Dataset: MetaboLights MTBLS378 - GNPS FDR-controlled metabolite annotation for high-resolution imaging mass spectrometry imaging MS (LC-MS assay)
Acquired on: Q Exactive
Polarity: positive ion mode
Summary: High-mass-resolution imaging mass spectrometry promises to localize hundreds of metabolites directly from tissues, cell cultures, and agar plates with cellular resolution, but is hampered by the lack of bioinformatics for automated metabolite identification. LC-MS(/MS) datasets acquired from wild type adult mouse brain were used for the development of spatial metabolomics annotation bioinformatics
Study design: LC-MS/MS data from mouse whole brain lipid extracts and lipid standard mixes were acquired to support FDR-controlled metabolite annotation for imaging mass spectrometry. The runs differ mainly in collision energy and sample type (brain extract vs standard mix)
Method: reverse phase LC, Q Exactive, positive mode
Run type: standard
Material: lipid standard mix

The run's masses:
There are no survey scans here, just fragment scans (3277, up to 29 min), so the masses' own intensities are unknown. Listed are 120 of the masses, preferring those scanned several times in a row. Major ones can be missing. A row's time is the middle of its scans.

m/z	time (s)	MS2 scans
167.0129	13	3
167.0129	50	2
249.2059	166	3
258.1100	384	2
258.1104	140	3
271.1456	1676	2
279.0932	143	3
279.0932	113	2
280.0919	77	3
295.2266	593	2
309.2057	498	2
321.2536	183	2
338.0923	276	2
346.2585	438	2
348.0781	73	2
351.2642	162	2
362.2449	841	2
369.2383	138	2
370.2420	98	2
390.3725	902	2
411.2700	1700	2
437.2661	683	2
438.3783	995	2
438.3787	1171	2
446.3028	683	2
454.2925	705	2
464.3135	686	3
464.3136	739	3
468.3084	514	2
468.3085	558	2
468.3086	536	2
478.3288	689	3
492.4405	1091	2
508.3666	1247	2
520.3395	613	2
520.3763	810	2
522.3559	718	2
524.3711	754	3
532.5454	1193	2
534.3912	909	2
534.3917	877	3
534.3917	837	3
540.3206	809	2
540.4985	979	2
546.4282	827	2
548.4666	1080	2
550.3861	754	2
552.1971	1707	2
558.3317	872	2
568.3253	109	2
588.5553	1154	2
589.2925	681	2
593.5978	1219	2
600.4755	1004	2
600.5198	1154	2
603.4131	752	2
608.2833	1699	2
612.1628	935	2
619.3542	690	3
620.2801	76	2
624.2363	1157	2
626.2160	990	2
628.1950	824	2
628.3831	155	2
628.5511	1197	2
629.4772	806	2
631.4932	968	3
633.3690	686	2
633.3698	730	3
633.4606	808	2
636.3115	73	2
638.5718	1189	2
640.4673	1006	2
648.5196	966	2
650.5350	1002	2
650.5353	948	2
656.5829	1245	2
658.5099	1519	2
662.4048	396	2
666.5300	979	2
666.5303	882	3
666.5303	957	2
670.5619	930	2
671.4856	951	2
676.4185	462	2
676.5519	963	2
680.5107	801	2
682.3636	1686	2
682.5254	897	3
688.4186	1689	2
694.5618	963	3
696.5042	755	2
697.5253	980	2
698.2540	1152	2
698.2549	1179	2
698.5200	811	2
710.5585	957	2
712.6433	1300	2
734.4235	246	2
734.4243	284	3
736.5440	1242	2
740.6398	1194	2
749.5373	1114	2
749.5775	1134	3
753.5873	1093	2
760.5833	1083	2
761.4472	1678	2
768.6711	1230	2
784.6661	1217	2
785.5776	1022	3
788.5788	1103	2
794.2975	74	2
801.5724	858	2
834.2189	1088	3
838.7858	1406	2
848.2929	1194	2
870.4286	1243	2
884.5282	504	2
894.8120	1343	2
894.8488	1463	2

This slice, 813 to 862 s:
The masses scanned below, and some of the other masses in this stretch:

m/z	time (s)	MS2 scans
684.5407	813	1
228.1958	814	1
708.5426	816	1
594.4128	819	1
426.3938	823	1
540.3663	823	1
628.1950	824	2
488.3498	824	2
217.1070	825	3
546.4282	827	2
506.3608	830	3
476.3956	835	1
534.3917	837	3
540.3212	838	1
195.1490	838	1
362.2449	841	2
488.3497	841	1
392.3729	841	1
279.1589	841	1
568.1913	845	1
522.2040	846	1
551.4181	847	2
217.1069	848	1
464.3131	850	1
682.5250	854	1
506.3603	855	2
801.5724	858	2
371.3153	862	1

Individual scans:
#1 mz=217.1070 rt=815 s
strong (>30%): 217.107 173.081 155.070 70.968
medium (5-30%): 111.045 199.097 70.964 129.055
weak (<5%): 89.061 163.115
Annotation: Mass differences fit H2O to 199.097. [M+H]+ of C10H16O5; best candidate, uncertain: Lactone G (AA-DEG), O=C1CCCCC(=O)OCCOCCO1. A better scan would help confirm this. Confidence 0.58.
Structure candidates for C10H16O5 [M+H]+, most likely first:
- 0.58 Lactone G (AA-DEG), O=C1CCCCC(=O)OCCOCCO1
- 0.42 not listed

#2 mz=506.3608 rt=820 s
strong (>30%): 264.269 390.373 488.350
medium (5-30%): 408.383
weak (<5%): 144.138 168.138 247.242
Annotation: Probably CerP 26:1;O2, C26H52NO6P, as [M+H]+. Confidence 0.80.

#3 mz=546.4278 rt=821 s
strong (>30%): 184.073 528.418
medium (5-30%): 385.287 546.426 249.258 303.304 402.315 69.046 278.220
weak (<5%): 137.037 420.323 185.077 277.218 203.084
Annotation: Mass differences fit H2O to 528.418. Tentative formulas, best first: C30H61NO5P+, score 0.52. Top candidate: [M+H]+ of C30H60NO5P. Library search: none.

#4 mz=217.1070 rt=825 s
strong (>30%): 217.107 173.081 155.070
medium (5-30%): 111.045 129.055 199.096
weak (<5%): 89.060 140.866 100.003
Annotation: [M+H]+ of C10H16O5; best candidate, uncertain: Lactone G (AA-DEG), O=C1CCCCC(=O)OCCOCCO1. A better scan would help confirm this. Confidence 0.58.
Structure candidates for C10H16O5 [M+H]+, most likely first:
- 0.58 Lactone G (AA-DEG), O=C1CCCCC(=O)OCCOCCO1
- 0.42 not listed

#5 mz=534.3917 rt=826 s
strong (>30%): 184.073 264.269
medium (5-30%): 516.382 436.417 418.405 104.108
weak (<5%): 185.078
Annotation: Mass differences fit H2O to 516.382, H3PO4 to 436.417. Tentatively the lipid CerP 28:1;O2 (C28H56NO6P, [M+H]+). Confidence 0.60.

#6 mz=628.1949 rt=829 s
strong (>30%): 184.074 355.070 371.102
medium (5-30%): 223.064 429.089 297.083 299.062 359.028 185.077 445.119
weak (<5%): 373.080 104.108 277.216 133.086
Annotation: Likely siloxane background ion. A better scan would help confirm this. Confidence 0.93.

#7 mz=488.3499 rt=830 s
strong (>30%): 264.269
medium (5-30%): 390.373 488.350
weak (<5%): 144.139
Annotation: Mass differences fit H3PO4 to 390.373. Probably CerP 26:1;O2, C26H52NO6P, as [M+H-H2O]+. Confidence 0.87.

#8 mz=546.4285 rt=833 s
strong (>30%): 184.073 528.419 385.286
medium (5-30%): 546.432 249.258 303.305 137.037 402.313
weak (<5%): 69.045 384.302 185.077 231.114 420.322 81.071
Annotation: Mass differences fit H2O to 528.419. Tentative formulas, best first: C30H61NO5P+, score 0.56; C35H57NNaO2+, score 0.10. Top candidate: [M+H]+ of C30H60NO5P. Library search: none.

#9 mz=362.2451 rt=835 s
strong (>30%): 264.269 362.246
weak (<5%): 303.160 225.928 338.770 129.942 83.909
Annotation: Mass differences fit H3PO4 to 264.269. Tentative composition C18H37NO4P+. Confidence 0.89.

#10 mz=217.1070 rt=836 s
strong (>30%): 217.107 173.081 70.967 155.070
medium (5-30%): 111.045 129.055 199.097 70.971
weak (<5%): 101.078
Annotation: [M+H]+ of C10H16O5; best candidate, uncertain: Lactone G (AA-DEG), O=C1CCCCC(=O)OCCOCCO1. A better scan would help confirm this. Confidence 0.58.
Structure candidates for C10H16O5 [M+H]+, most likely first:
- 0.58 Lactone G (AA-DEG), O=C1CCCCC(=O)OCCOCCO1
- 0.42 not listed

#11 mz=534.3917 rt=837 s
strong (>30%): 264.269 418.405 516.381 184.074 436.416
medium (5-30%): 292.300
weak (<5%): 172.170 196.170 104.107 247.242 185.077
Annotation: Mass differences fit H2O to 516.381, H3PO4 to 436.416. Tentatively the lipid CerP 28:1;O2 (C28H56NO6P, [M+H]+). Confidence 0.60.

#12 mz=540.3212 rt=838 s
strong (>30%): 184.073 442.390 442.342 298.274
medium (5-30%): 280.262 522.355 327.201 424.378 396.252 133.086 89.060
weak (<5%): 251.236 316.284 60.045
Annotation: Low-mass fragments fit 133.086 C6H13O3+, 89.060 C4H9O2+. No confident formula. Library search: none.

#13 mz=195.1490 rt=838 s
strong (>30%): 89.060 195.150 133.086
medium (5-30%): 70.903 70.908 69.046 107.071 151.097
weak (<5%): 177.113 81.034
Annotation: No confident formula. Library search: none.

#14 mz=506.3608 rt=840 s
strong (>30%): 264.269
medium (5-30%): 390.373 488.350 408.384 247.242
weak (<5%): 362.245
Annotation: Mass differences fit H2O to 488.350, H3PO4 to 408.384. Probably CerP 26:1;O2, C26H52NO6P, as [M+H]+. Confidence 0.79.

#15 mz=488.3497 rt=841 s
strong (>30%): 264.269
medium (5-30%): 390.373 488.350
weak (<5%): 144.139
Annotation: Mass differences fit H3PO4 to 390.373. Probably CerP 26:1;O2, C26H52NO6P, as [M+H-H2O]+. Confidence 0.87.

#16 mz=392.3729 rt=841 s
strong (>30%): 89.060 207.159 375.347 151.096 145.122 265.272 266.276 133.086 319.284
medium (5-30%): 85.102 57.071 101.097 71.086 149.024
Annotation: Mass differences fit NH3 to 375.347. Low-mass fragments fit 145.122 C8H17O2+, 133.086 C6H13O3+, 101.097 C6H13O+, 89.060 C4H9O2+, 85.102 C6H13+. Commonly read as 133.086 (polyethylene glycol unit), 89.060 (polyethylene glycol unit), though other structures fit. No confident formula. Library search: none.

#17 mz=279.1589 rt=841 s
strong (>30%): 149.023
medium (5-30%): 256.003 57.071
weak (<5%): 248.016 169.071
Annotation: Ion C16H23O4+, likely [M+H]+ of C16H22O4; structure open. Confidence 0.95.

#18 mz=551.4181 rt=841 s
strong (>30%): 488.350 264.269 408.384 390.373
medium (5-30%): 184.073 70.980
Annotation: Tentative composition C28H60N2O6P+. Confidence 0.67.
Structure candidates for C28H56NO6P [M+NH4]+, most likely first:
- 0.09 CCCCCCCCCCCCCC=CC(O)C(COP(=O)(O)OCC)NC(=O)CCCCCCC (in silico)
- 0.91 not listed

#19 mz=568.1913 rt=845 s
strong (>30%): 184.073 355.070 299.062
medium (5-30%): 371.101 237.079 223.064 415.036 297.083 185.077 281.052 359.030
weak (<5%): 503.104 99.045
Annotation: Likely siloxane background ion. Confidence 0.95.

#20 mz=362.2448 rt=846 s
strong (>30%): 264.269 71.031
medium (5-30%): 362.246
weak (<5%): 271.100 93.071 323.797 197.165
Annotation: Mass differences fit H3PO4 to 264.269. Tentative composition C18H37NO4P+. Confidence 0.90.

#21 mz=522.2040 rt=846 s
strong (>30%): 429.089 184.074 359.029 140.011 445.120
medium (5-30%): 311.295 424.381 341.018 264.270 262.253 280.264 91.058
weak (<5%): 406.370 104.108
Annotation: Likely siloxane background ion. Confidence 0.95.

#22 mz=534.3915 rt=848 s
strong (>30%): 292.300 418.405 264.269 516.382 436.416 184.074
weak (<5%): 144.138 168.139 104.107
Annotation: Mass differences fit H2O to 516.382, H3PO4 to 436.416. Tentatively the lipid CerP 28:1;O2 (C28H56NO6P, [M+H]+). Confidence 0.60.

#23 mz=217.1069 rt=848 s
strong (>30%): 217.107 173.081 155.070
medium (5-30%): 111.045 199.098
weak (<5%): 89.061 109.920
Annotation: Mass differences fit H2O to 199.098. [M+H]+ of C10H16O5; best candidate, uncertain: Lactone G (AA-DEG), O=C1CCCCC(=O)OCCOCCO1. A better scan would help confirm this. Confidence 0.58.
Structure candidates for C10H16O5 [M+H]+, most likely first:
- 0.58 Lactone G (AA-DEG), O=C1CCCCC(=O)OCCOCCO1
- 0.42 not listed

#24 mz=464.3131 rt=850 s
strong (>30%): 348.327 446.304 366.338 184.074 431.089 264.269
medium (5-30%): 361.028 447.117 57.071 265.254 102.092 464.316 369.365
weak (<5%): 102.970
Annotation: Mass differences fit H2O to 446.304, H3PO4 to 366.338. Composition C23H47NO6P+; not identified further. Confidence 1.00.

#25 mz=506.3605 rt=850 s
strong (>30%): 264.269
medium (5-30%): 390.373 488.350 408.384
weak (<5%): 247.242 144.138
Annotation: Mass differences fit H2O to 488.350, H3PO4 to 408.384. Probably CerP 26:1;O2, C26H52NO6P, as [M+H]+. Confidence 0.79.

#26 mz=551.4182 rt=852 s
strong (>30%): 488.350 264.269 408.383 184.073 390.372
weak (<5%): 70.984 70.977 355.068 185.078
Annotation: Tentative composition C28H60N2O6P+. Confidence 0.67.
Structure candidates for C28H56NO6P [M+NH4]+, most likely first:
- 0.09 CCCCCCCCCCCCCC=CC(O)C(COP(=O)(O)OCC)NC(=O)CCCCCCC (in silico)
- 0.91 not listed

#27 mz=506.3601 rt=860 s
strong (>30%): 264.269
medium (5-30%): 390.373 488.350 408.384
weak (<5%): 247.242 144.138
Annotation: Mass differences fit H2O to 488.350, H3PO4 to 408.384. Probably CerP 26:1;O2, C26H52NO6P, as [M+H]+. Confidence 0.80.

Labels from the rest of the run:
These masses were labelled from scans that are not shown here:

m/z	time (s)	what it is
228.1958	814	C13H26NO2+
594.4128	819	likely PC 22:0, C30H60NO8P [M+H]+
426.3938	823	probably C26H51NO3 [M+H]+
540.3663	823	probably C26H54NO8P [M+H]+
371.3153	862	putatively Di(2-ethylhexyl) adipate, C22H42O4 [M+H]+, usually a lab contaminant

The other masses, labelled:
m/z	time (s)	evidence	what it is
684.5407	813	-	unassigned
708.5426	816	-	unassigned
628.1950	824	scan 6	probably a siloxane background ion
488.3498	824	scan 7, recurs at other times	likely CerP 26:1;O2, C26H52NO6P [M+H-H2O]+, often an added standard (perhaps background, or a peak's tail)
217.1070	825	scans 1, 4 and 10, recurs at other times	tentatively Lactone G (AA-DEG), C10H16O5 [M+H]+, usually a lab contaminant (perhaps background, or a peak's tail)
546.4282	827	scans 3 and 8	unassigned
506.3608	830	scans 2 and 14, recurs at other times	likely CerP 26:1;O2, C26H52NO6P [M+H]+, often an added standard (perhaps background, or a peak's tail)
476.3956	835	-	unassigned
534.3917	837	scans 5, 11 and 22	tentatively CerP 28:1;O2, C28H56NO6P [M+H]+
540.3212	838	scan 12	unassigned
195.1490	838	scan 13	unassigned
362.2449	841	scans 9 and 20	tentatively C18H37NO4P+
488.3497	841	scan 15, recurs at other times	likely CerP 26:1;O2, C26H52NO6P [M+H-H2O]+, often an added standard (perhaps background, or a peak's tail)
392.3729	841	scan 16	unassigned
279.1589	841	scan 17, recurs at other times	probably C16H22O4 [M+H]+ (perhaps background, or a peak's tail)
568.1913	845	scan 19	probably a siloxane background ion
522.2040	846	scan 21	probably a siloxane background ion
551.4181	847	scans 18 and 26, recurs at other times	tentatively C28H60N2O6P+ (perhaps background, or a peak's tail)
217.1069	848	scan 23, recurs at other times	tentatively Lactone G (AA-DEG), C10H16O5 [M+H]+, usually a lab contaminant (perhaps background, or a peak's tail)
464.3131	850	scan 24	C23H47NO6P+
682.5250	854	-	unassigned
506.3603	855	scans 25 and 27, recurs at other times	likely CerP 26:1;O2, C26H52NO6P [M+H]+, often an added standard (perhaps background, or a peak's tail)
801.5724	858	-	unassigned